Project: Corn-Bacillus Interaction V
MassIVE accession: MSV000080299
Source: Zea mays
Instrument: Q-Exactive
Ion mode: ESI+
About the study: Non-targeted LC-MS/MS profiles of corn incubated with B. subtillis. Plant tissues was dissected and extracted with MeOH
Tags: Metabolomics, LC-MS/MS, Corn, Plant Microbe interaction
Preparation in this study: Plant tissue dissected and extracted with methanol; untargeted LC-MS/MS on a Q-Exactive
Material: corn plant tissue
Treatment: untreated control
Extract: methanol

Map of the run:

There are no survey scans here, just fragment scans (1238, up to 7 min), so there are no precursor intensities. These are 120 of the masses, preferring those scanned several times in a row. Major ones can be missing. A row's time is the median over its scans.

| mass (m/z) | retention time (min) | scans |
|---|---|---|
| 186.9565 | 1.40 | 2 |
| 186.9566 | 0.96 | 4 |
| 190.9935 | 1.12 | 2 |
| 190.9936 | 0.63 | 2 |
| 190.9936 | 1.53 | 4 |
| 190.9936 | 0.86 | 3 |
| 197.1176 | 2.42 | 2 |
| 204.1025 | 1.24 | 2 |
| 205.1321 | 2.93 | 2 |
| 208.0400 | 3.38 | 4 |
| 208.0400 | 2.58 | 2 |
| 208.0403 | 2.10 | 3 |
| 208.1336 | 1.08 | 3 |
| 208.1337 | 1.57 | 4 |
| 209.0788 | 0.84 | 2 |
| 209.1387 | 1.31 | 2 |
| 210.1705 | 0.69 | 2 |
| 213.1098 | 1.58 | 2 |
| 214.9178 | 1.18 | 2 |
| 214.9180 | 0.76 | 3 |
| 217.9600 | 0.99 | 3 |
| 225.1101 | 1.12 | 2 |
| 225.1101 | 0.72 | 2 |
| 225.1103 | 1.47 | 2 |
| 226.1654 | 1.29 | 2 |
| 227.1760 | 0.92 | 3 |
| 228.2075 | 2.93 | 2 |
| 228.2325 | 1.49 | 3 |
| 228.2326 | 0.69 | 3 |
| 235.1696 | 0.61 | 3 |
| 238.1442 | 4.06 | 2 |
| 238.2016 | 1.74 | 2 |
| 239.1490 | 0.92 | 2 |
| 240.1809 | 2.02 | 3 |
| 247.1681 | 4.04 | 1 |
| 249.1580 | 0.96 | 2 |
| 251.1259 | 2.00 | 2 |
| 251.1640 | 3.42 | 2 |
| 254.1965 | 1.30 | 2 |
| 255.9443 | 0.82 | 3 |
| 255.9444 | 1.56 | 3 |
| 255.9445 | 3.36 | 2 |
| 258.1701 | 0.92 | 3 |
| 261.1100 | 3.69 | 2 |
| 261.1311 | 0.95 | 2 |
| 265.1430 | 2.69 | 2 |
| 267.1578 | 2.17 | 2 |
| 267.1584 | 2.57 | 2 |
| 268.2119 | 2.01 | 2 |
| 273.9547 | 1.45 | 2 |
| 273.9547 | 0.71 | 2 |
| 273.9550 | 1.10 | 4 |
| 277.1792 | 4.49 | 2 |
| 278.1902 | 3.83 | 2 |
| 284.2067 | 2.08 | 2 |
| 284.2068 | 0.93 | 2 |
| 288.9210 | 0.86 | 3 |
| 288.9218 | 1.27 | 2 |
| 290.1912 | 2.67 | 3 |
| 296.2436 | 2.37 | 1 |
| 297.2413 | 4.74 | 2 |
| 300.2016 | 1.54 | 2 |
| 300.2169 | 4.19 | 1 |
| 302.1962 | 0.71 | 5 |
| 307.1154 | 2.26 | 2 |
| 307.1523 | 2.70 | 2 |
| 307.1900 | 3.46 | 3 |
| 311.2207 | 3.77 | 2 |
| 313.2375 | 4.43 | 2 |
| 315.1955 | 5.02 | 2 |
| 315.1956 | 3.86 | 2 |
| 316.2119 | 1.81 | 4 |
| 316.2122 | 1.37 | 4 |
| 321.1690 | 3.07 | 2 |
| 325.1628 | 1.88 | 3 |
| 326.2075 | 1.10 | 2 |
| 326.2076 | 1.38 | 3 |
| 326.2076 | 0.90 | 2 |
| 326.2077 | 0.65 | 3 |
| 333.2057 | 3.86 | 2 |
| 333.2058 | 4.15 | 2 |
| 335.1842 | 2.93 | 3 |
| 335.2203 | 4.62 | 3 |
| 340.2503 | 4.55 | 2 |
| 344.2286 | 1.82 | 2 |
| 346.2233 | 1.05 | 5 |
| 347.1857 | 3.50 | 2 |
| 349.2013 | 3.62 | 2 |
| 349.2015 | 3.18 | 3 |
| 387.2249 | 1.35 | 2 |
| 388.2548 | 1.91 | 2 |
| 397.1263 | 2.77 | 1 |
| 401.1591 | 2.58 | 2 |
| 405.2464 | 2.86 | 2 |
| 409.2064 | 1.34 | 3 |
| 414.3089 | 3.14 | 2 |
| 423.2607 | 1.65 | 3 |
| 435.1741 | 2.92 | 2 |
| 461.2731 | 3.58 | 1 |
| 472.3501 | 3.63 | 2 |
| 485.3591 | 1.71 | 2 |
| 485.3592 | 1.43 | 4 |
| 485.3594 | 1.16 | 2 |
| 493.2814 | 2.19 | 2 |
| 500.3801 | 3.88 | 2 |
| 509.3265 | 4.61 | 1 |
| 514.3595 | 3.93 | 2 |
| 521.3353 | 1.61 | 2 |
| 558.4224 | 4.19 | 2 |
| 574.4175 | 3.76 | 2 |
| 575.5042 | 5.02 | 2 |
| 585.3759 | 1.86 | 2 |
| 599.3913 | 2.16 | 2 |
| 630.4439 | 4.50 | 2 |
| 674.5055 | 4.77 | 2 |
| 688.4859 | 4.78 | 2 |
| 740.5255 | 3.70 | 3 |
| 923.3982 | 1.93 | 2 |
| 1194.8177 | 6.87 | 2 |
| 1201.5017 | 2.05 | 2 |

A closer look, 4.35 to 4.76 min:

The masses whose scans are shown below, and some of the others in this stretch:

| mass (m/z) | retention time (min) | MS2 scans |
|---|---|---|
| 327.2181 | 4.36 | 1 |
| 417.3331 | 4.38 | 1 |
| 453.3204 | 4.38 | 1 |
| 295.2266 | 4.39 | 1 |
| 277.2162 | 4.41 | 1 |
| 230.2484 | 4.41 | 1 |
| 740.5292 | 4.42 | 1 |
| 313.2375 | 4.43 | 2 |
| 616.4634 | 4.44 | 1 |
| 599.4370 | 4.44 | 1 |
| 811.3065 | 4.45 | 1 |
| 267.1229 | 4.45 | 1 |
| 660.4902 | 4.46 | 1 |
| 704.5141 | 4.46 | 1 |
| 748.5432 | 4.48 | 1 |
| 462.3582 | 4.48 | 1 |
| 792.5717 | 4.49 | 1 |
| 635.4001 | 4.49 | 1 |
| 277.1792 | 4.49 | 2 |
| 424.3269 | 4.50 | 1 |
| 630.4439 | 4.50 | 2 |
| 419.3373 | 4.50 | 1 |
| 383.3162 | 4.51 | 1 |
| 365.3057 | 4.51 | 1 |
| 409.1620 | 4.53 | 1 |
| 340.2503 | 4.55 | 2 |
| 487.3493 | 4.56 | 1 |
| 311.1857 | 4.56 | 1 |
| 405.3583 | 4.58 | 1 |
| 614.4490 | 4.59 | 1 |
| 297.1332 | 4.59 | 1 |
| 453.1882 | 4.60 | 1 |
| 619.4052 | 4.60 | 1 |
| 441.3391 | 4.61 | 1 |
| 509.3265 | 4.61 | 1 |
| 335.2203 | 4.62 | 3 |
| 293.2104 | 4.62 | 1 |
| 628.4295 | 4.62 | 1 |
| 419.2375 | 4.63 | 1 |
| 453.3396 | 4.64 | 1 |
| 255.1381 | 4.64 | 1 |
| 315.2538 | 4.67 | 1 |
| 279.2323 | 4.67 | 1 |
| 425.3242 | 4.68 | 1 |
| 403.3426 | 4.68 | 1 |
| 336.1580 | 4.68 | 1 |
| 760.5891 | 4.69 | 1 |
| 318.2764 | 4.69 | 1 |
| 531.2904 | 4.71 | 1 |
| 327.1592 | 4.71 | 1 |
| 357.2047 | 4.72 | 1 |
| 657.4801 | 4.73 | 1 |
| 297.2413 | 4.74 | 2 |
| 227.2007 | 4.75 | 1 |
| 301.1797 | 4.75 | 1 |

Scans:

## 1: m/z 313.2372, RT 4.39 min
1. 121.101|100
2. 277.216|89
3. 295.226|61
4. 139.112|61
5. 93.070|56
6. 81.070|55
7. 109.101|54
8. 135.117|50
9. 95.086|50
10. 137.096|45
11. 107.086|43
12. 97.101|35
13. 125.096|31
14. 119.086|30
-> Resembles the [M+H-H2O]+ spectrum of FA 18:2;O3 (m/z 311.2217); the precursor differs by +H2. Ion formula C18H33O4+. The link is tentative.
Fragment ions:
- 81.070: C6H9+
- 93.070: C7H9+
- 95.086: C7H11+
- 97.101: C7H13+
- 107.086: C8H11+
- 109.101: C8H13+
- 119.086: C9H11+
- 121.101: C9H13+ (C9H20O4 lost)
- 125.096: C8H13O+ (C10H20O3 lost)
- 135.117: C10H15+ (C8H18O4 lost)
- 137.096: C9H13O+ (C9H20O3 lost)
- 139.112: C9H15O+ (C9H18O3 lost)
- 277.216: C18H29O2+ (2 H2O lost)
- 295.226: C18H31O3+ (H2O lost)

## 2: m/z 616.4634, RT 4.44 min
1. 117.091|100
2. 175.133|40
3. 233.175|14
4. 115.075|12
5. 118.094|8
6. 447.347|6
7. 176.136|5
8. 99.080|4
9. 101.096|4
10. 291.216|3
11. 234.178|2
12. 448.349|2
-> [M+NH4]+ of C30H62O11: PPG (10), CC(O)COC(C)COC(C)COC(C)COC(C)COC(C)COC(C)COC(C)COC(C)COC(C)CO, or an isomer much like it. Estimated probability 0.95. Likely class: Organooxygen compounds.
Possible structures for C30H62O11 [M+NH4]+ (probability):
- PPG (10), CC(O)COC(C)COC(C)COC(C)COC(C)COC(C)COC(C)COC(C)COC(C)COC(C)CO (0.48)
- CC(O)COC(C)COC(C)COC(C)COC(C)COCC(C)OCC(C)OCC(C)OCC(C)OCC(C)O (0.10)
- other (0.42)
Fragment ions:
- 99.080: C6H11O+
- 101.096: C6H13O+
- 115.075: C6H11O2+
- 117.091: C6H13O2+
- 175.133: C9H19O3+
- 233.175: C12H25O4+

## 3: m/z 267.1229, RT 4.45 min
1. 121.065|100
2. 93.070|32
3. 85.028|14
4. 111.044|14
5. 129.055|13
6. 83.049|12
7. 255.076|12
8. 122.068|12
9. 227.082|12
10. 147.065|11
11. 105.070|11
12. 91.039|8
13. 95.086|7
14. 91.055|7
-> The ion is C14H19O5+. Estimated probability 0.99.
Fragment ions:
- 83.049: C5H7O+ (C9H12O4 lost)
- 85.028: C4H5O2+ (C10H14O3 lost)
- 91.039: C3H7O3+ (C11H12O2 lost)
- 91.055: C7H7+ (C7H12O5 lost)
- 93.070: C7H9+ (C7H10O5 lost)
- 95.086: C7H11+ (C7H8O5 lost)
- 105.070: C8H9+ (C6H10O5 lost)
- 111.044: C6H7O2+ (C8H12O3 lost)
- 121.065: C8H9O+ (C6H10O4 lost)
- 129.055: C6H9O3+ (C8H10O2 lost)
- 147.065: C6H11O4+ (C8H8O lost)

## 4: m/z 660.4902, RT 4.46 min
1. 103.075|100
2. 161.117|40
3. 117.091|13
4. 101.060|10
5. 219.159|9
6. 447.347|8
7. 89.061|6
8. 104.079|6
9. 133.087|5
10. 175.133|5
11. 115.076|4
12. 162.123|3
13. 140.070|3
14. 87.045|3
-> Likely formula C32H66O12 ([M+NH4]+, ion C32H70NO12+). Estimated probability 0.90. Likely class: Organooxygen compounds.
Possible structures for C32H66O12 [M+NH4]+ (probability):
- CC(O)COC(C)COC(C)COC(C)COC(C)COC(C)COC(C)COC(C)COC(C)COC(C)COCCO (in silico) (0.08)
- CC(CO)OCC(C)OCC(C)OCC(C)OCC(C)OCC(C)OCC(C)OCC(C)OCC(C)OCC(C)OCCO (in silico) (0.04)
- CCOCC(O)COC(C)COC(C)COC(C)COC(C)COC(C)COC(C)COC(C)COC(C)COC(C)CO (0.04)
- COCCOCCOC(C)COC(C)COC(C)COC(C)COC(C)COC(C)COC(C)COC(C)COCCOC (in silico) (0.03)
- other (0.81)
Fragment ions:
- 89.061: C4H9O2+
- 101.060: C5H9O2+
- 103.075: C5H11O2+
- 117.091: C6H13O2+
- 161.117: C8H17O3+
- 175.133: C9H19O3+
- 219.159: C11H23O4+

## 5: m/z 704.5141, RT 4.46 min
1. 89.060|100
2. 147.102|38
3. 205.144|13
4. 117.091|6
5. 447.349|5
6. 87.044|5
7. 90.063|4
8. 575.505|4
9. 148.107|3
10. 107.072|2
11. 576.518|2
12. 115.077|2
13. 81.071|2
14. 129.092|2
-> Likely formula C34H70O13 ([M+NH4]+, ion C34H74NO13+). Estimated probability 0.95. Likely class: Organooxygen compounds.
Fragment ions:
- 87.044: C4H7O2+
- 89.060: C4H9O2+
- 117.091: C6H13O2+
- 147.102: C7H15O3+
- 205.144: C10H21O4+

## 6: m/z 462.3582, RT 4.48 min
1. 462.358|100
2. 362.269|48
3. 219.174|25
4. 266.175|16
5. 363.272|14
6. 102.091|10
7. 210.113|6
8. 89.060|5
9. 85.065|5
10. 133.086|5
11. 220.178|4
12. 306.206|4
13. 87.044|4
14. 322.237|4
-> Likely formula C28H47NO4 ([M+H]+, ion C28H48NO4+). Estimated probability 0.91.
Possible structures for C28H47NO4 [M+H]+ (probability):
- CC(C)(C)c1cc(CCC(=O)OCCN2C(C)(C)CC(O)CC2(C)C)cc(C(C)(C)C)c1O (in silico) (0.21)
- CC(C)(C)c1cc(CCC(=O)OC2CC(C)(C)N(CCO)C(C)(C)C2)cc(C(C)(C)C)c1O (0.04)
- CCCCc1cc(CCC(=O)OCCN2C(C)(C)CC(O)CC2(C)C)cc(CCCC)c1O (0.04)
- other (0.71)
Fragment ions:
- 85.065: C5H9O+
- 87.044: C4H7O2+
- 102.091: C5H12NO+
- 210.113: C11H16NO3+
- 219.174: C15H23O+
- 266.175: C15H24NO3+ (C13H24O lost)
- 306.206: C18H28NO3+ (C10H20O lost)
- 322.237: C19H32NO3+ (C9H16O lost)
- 362.269: C22H36NO3+ (C6H12O lost)
- 462.358: C28H48NO4+ precursor

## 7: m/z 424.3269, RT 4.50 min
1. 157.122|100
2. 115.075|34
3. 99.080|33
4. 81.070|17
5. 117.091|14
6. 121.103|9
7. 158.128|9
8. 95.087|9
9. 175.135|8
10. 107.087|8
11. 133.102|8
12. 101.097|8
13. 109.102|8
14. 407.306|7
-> Likely formula C21H42O7 ([M+NH4]+, ion C21H46NO7+). Estimated probability 0.95. Likely class: Organooxygen compounds.
Possible structures for C21H42O7 [M+NH4]+ (probability):
- C=CCOCC(C)OCC(C)OCC(C)OCC(C)OCC(C)OCC(C)O (0.41)
- other (0.59)
Fragment ions:
- 81.070: C6H9+
- 95.087: C7H11+
- 99.080: C6H11O+
- 101.097: C6H13O+
- 115.075: C6H11O2+
- 117.091: C6H13O2+
- 157.122: C9H17O2+

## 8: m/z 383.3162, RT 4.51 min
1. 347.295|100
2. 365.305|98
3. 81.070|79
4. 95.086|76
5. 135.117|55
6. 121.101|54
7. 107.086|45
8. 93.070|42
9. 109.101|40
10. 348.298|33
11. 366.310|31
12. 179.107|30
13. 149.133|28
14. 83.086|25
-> Likely formula C23H42O4 ([M+H]+, ion C23H43O4+). Estimated probability 0.88.
Fragment ions:
- 81.070: C6H9+
- 83.086: C6H11+
- 93.070: C7H9+
- 95.086: C7H11+
- 107.086: C8H11+
- 109.101: C8H13+
- 121.101: C9H13+
- 135.117: C10H15+
- 149.133: C11H17+
- 179.107: C11H15O2+
- 347.295: C23H39O2+ (2 H2O lost)
- 365.305: C23H41O3+ (H2O lost)

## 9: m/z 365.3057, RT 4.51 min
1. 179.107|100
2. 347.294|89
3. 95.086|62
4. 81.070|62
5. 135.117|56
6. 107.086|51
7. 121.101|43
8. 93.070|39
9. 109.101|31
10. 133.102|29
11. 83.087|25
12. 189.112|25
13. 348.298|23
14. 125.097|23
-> Elutes with scan 8, and the two masses fit one molecule, C23H42O4, as [M+H]+ there and [M+H-H2O]+ here. The ion is then C23H41O3+.
Fragment ions:
- 81.070: C6H9+
- 83.087: C6H11+
- 93.070: C7H9+
- 95.086: C7H11+
- 107.086: C8H11+
- 109.101: C8H13+
- 121.101: C9H13+
- 133.102: C10H13+
- 135.117: C10H15+
- 179.107: C11H15O2+ (C12H26O lost)
- 347.294: C23H39O2+ (H2O lost)

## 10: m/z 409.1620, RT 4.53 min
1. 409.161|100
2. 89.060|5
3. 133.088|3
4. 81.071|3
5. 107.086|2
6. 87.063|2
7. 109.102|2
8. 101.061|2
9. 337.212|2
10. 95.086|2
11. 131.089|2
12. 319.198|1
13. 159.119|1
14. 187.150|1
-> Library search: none. No confident formula. By mass alone: 107.086 C8H11+, 101.061 C5H9O2+, 95.086 C7H11+, 89.060 C4H9O2+, 81.071 C6H9+.

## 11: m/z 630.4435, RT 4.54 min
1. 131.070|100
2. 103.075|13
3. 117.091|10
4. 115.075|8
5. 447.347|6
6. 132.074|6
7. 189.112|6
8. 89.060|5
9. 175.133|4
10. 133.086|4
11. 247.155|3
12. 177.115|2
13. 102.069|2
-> Likely formula C30H60O12 ([M+NH4]+, ion C30H64NO12+). Estimated probability 0.95.
Possible structures for C30H60O12 [M+NH4]+ (probability):
- CC(O)COC(C)COC(C)COC(C)COC(C)COC(C)COC(C)COC(C)COC(C)COC(C)C(=O)O (in silico) (0.09)
- CC(O)COC(C)COC(C)COC(C)COC(C)COC(C)COC(C)COC(C)COC(C)COCCC(=O)O (0.06)
- other (0.85)
Fragment ions:
- 89.060: C4H9O2+
- 103.075: C5H11O2+
- 115.075: C6H11O2+
- 117.091: C6H13O2+
- 131.070: C6H11O3+
- 133.086: C6H13O3+
- 175.133: C9H19O3+
- 189.112: C9H17O4+

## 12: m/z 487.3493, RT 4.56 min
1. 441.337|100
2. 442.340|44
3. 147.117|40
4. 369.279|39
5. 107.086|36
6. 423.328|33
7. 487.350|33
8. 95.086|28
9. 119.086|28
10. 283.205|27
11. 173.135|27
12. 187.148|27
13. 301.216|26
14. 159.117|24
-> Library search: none. No confident formula. By mass alone: 159.117 C12H15+, 147.117 C11H15+, 119.086 C9H11+, 107.086 C8H11+, 95.086 C7H11+.

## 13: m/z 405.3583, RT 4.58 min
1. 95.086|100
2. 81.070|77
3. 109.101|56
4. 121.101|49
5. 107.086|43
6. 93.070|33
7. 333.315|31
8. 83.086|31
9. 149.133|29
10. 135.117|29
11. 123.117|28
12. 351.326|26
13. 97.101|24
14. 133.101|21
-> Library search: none. Formula candidates: C23H49O5+ 0.72. The first would be C23H48O5 as [M+H]+. Under C23H49O5+: assigned product ions: 351.326 C23H43O2+, 333.315 C23H41O+, 149.133 C11H17+, 135.117 C10H15+, 133.101 C10H13+, 123.117 C9H15+, 121.101 C9H13+, 109.101 C8H13+, 107.086 C8H11+, 97.101 C7H13+, 95.086 C7H11+, 93.070 C7H9+, 83.086 C6H11+, 81.070 C6H9+. Neutral losses: 3 H2O to 351.326.

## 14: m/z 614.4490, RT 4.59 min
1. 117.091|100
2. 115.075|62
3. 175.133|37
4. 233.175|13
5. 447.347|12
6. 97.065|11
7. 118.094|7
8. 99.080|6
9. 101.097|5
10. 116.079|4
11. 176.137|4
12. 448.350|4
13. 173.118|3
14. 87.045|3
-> Likely formula C30H60O11 ([M+NH4]+, ion C30H64NO11+). Estimated probability 0.94. Likely class: Organooxygen compounds.
Possible structures for C30H60O11 [M+NH4]+ (probability):
- CC(O)COC(C)COC(C)COC(C)COC(C)COC(C)COC(C)COC(C)COC(C)COCC1CO1 (in silico) (0.14)
- CC(CO)OCC(C)OCC(C)OCC(C)OCC(C)OCC(C)OCC(C)OCC(C)OCC(C)OCC1CO1 (in silico) (0.03)
- other (0.83)
Fragment ions:
- 97.065: C6H9O+
- 99.080: C6H11O+
- 115.075: C6H11O2+
- 117.091: C6H13O2+
- 175.133: C9H19O3+
- 233.175: C12H25O4+

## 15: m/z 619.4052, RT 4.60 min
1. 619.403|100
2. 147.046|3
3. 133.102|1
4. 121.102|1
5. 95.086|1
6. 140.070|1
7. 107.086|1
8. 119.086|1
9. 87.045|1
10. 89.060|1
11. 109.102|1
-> Appears at about the same time as scan 14, and the two masses fit one molecule, C30H60O11, as [M+NH4]+ there and [M+Na]+ here. The ion is then C30H60NaO11+.

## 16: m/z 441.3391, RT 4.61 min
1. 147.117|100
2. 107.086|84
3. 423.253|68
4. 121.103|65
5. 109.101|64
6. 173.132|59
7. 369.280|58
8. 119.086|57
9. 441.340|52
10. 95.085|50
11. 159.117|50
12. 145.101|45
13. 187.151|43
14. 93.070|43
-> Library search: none. No confident formula. By mass alone: 173.132 C13H17+, 159.117 C12H15+, 147.117 C11H15+, 145.101 C11H13+, 119.086 C9H11+, 109.101 C8H13+, 107.086 C8H11+, 95.085 C7H11+, 93.070 C7H9+.

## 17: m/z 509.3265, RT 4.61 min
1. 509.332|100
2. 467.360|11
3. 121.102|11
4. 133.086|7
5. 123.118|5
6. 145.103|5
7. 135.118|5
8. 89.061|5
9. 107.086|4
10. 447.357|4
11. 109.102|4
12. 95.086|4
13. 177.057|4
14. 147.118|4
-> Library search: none. No confident formula. By mass alone: 133.086 C6H13O3+, 123.118 C9H15+, 109.102 C8H13+, 107.086 C8H11+, 95.086 C7H11+, 89.061 C4H9O2+.

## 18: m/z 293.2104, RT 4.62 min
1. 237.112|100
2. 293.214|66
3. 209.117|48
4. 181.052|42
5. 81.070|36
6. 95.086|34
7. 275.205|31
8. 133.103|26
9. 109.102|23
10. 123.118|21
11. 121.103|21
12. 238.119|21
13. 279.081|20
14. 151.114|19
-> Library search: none. No confident formula. By mass alone: 95.086 C7H11+, 81.070 C6H9+.

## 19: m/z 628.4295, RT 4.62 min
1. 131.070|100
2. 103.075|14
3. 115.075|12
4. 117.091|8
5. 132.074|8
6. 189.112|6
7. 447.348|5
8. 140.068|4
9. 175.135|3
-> Likely formula C30H58O12 ([M+NH4]+, ion C30H62NO12+). Estimated probability 0.78.
Fragment ions:
- 103.075: C5H11O2+
- 115.075: C6H11O2+
- 117.091: C6H13O2+
- 131.070: C6H11O3+
- 189.112: C9H17O4+
- 447.348: C28H47O4+

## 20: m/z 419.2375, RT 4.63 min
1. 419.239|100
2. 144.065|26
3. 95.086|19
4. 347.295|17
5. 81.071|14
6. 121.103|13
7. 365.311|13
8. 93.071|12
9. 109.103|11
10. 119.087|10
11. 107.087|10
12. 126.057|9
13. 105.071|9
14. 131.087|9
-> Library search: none. No confident formula. By mass alone: 144.065 C6H10NO3+, 95.086 C7H11+, 93.071 C7H9+, 81.071 C6H9+.

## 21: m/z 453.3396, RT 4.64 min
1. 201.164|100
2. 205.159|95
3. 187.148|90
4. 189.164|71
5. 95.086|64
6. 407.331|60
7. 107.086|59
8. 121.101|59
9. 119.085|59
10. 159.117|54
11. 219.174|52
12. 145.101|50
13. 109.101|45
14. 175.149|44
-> The ion is C30H45O3+. Estimated probability 1.00. Likely class: Prenol lipids.
Fragment ions:
- 95.086: C7H11+
- 107.086: C8H11+
- 109.101: C8H13+
- 119.085: C9H11+
- 121.101: C9H13+
- 145.101: C11H13+
- 159.117: C12H15+
- 175.149: C13H19+
- 187.148: C14H19+
- 189.164: C14H21+
- 201.164: C15H21+
- 205.159: C14H21O+
- 219.174: C15H23O+
- 407.331: C29H43O+ (CH2O2 lost)

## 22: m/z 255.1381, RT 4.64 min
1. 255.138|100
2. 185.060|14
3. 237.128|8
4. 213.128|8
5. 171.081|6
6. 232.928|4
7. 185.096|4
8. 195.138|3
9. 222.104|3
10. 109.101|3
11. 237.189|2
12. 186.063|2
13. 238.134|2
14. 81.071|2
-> Best ion formula, uncertain: C17H19O2+. Estimated probability 0.81.
Fragment ions:
- 81.071: C6H9+ (C11H10O2 lost)
- 109.101: C8H13+ (C9H6O2 lost)
- 171.081: C12H11O+ (C5H8O lost)
- 185.060: C12H9O2+ (C5H10 lost)
- 185.096: C13H13O+ (C4H6O lost)
- 213.128: C15H17O+ (C2H2O lost)
- 222.104: C16H14O+•
- 237.128: C17H17O+ (H2O lost)
- 238.134: C17H18O+•
- 255.138: C17H19O2+ precursor

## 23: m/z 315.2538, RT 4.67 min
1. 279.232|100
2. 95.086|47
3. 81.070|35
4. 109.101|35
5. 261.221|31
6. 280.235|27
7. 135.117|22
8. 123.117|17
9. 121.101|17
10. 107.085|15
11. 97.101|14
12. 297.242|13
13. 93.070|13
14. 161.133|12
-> Likely formula C18H34O4 ([M+H]+, ion C18H35O4+). Estimated probability 0.80.
Possible structures for C18H34O4 [M+H]+ (probability):
- 18-hydroxy-(9,10)-epoxy-octadecanoate, O=C(O)CCCCCCCC1OC1CCCCCCCCO (0.10)
- other (0.90)
Fragment ions:
- 81.070: C6H9+
- 93.070: C7H9+
- 95.086: C7H11+
- 97.101: C7H13+
- 107.085: C8H11+
- 109.101: C8H13+
- 121.101: C9H13+
- 123.117: C9H15+ (C9H20O4 lost)
- 135.117: C10H15+
- 161.133: C12H17+
- 261.221: C18H29O+ (3 H2O lost)
- 279.232: C18H31O2+ (2 H2O lost)
- 297.242: C18H33O3+ (H2O lost)

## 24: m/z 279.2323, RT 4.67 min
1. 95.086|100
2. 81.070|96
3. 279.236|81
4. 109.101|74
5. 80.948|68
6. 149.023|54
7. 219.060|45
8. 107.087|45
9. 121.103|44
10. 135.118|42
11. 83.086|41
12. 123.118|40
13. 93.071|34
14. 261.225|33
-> Appears at about the same time as scan 23, and together they fit one molecule, C18H34O4, as [M+H]+ there and [M+H-2H2O]+ here. The ion is then C18H31O2+.

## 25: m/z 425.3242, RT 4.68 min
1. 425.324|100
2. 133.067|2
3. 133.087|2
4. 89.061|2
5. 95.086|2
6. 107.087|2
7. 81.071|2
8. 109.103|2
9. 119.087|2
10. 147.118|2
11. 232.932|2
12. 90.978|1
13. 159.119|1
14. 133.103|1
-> Likely formula C23H46O5 ([M+Na]+, ion C23H46NaO5+).

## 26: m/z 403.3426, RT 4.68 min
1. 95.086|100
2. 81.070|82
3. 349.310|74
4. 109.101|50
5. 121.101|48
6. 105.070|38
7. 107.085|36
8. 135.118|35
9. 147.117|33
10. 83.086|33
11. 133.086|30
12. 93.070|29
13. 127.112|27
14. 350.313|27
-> Comes out with scan 25, and the two masses fit one molecule, C23H46O5, as [M+Na]+ there and [M+H]+ here. The ion is then C23H47O5+.
Fragment ions:
- 81.070: C6H9+
- 83.086: C6H11+
- 93.070: C7H9+
- 95.086: C7H11+
- 105.070: C8H9+
- 107.085: C8H11+
- 109.101: C8H13+
- 121.101: C9H13+
- 127.112: C8H15O+
- 147.117: C11H15+
- 349.310: C23H41O2+ (3 H2O lost)

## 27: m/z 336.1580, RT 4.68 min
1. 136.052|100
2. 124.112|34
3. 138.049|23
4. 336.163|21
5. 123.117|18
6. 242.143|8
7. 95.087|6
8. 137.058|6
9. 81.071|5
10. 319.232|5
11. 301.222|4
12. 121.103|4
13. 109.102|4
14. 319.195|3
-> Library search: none. No confident formula. By mass alone: 124.112 C8H14N+, 123.117 C9H15+, 81.071 C6H9+.

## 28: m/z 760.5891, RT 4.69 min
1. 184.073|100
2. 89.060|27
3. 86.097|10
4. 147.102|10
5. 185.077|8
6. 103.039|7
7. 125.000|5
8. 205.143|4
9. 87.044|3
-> phosphatidylcholine; PC 34:1; C42H82NO8P; [M+H]+.
Fragment ions:
- 86.097: C5H12N+
- 103.039: C4H7O3+
- 125.000: C2H6O4P+
- 147.102: C7H15O3+
- 184.073: C5H15NO4P+

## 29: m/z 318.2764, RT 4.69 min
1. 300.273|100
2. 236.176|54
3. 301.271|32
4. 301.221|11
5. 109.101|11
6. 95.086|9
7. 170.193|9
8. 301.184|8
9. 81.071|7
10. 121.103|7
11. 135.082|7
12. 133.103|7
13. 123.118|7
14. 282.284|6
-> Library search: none. No confident formula. By mass alone: 109.101 C8H13+, 95.086 C7H11+, 81.071 C6H9+.

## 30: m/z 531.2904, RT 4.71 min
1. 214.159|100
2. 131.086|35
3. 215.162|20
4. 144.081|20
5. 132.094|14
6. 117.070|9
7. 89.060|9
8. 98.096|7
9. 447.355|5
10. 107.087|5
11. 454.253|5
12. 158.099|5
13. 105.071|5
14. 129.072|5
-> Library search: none. No confident formula. By mass alone: 144.081 C10H10N+, 131.086 C10H11+, 117.070 C9H9+, 98.096 C6H12N+, 89.060 C4H9O2+.

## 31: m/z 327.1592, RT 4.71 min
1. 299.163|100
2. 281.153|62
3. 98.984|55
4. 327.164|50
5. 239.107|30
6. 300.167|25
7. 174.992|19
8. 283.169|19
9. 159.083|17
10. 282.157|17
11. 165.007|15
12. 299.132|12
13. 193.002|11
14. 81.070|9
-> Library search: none. No confident formula. Neutral losses: CO to 299.163, CO2 to 283.169, CH2O2 to 281.153. By mass alone: 81.070 C6H9+.

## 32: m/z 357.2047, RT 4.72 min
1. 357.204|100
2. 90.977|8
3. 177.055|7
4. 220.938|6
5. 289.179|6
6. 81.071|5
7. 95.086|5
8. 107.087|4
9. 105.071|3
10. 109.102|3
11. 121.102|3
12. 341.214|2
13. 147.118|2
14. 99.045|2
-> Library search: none. No confident formula. By mass alone: 121.102 C9H13+, 109.102 C8H13+, 105.071 C8H9+, 99.045 C5H7O2+, 95.086 C7H11+, 81.071 C6H9+.

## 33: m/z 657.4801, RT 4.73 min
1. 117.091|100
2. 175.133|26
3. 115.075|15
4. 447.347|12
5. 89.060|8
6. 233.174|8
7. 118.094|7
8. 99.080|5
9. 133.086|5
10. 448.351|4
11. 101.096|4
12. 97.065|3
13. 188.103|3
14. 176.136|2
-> [M+H]+ of C33H68O12, probably PPG (11), CC(O)COC(C)COC(C)COC(C)COC(C)COC(C)COC(C)COC(C)COC(C)COC(C)COC(C)CO. Estimated probability 0.87. Likely class: Organooxygen compounds.
Possible structures for C33H68O12 [M+H]+ (probability):
- PPG (11), CC(O)COC(C)COC(C)COC(C)COC(C)COC(C)COC(C)COC(C)COC(C)COC(C)COC(C)CO (0.87)
- other (0.13)
Fragment ions:
- 89.060: C4H9O2+ from *COC(C)CO
- 99.080: C6H11O+
- 115.075: C6H11O2+
- 117.091: C6H13O2+
- 133.086: C6H13O3+
- 175.133: C9H19O3+
- 233.174: C12H25O4+

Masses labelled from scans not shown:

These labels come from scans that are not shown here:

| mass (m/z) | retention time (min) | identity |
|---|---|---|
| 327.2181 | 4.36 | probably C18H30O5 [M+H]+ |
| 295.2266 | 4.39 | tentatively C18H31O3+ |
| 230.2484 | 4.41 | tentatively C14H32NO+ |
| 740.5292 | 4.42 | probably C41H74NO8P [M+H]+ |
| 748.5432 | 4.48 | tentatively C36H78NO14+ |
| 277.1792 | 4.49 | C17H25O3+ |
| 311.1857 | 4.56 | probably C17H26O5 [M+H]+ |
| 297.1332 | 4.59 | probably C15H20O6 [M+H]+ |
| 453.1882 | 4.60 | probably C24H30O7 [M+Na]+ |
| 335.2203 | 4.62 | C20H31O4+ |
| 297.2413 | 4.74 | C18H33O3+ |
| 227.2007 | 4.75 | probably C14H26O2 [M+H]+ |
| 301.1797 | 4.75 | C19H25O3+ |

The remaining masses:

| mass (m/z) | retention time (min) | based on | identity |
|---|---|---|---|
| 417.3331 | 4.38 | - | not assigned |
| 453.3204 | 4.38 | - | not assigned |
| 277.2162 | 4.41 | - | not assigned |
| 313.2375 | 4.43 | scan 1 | C18H33O4+ |
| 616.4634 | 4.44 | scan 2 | PPG (10) or an isomer, C30H62O11 [M+NH4]+, usually a lab contaminant |
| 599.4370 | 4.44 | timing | probably [M+H]+ of the molecule that gives 616.4634 (PPG (10) or an isomer), usually a lab contaminant |
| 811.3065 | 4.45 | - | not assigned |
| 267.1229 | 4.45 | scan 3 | C14H19O5+ |
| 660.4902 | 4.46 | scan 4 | probably C32H66O12 [M+NH4]+ |
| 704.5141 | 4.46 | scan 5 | probably C34H70O13 [M+NH4]+ |
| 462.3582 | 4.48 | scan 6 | probably C28H47NO4 [M+H]+ |
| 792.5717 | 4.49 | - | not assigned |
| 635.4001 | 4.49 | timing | probably [M+Na]+ of the molecule that gives 630.4439 (C30H60O12) |
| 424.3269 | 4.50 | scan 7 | probably C21H42O7 [M+NH4]+ |
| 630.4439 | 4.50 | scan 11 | probably C30H60O12 [M+NH4]+ |
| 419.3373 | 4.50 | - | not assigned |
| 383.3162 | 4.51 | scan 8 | probably C23H42O4 [M+H]+ |
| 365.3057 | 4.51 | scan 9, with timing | probably [M+H-H2O]+ of the molecule that gives 383.3162 (C23H42O4) |
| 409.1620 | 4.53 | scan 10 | not assigned |
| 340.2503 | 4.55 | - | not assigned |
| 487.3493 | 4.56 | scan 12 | not assigned |
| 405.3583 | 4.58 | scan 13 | not assigned |
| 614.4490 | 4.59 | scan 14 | probably C30H60O11 [M+NH4]+ |
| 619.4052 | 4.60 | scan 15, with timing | probably [M+Na]+ of the molecule that gives 614.4490 (C30H60O11) |
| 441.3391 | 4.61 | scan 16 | not assigned |
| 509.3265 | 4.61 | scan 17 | not assigned |
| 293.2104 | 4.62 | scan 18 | not assigned |
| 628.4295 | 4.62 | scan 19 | probably C30H58O12 [M+NH4]+ |
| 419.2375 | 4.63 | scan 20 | not assigned |
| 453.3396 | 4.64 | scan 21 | C30H45O3+ |
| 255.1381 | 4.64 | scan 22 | tentatively C17H19O2+ |
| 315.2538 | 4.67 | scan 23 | probably C18H34O4 [M+H]+ |
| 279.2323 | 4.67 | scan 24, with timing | probably [M+H-2H2O]+ of the molecule that gives 315.2538 (C18H34O4) |
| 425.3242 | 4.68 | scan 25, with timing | probably [M+Na]+ of the molecule that gives 403.3426 (C23H46O5) |
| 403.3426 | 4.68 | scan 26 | probably C23H46O5 [M+H]+ |
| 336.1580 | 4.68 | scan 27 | not assigned |
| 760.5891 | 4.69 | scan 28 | PC 34:1, C42H82NO8P [M+H]+ |
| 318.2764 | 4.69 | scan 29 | not assigned |
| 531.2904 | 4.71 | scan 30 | not assigned |
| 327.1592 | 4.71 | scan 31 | not assigned |
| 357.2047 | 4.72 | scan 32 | not assigned |
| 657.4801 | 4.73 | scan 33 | likely PPG (11), C33H68O12 [M+H]+, usually a lab contaminant |

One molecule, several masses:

- At 4.44 min, 2 masses probably come from one molecule, PPG (10) or an isomer (C30H62O11), usually a lab contaminant: 616.4634 [M+NH4]+ and 599.4370 [M+H]+.
- At 4.50 min, 2 masses probably come from one molecule, C30H60O12: 630.4439 [M+NH4]+ and 635.4001 [M+Na]+.
- At 4.51 min, 2 masses probably come from one molecule, C23H42O4: 383.3162 [M+H]+ and 365.3057 [M+H-H2O]+.
- At 4.59 min, 2 masses probably come from one molecule, C30H60O11: 614.4490 [M+NH4]+ and 619.4052 [M+Na]+.
- At 4.67 min, 2 masses probably come from one molecule, C18H34O4: 315.2538 [M+H]+ and 279.2323 [M+H-2H2O]+.
- At 4.68 min, 2 masses probably come from one molecule, C23H46O5: 403.3426 [M+H]+ and 425.3242 [M+Na]+.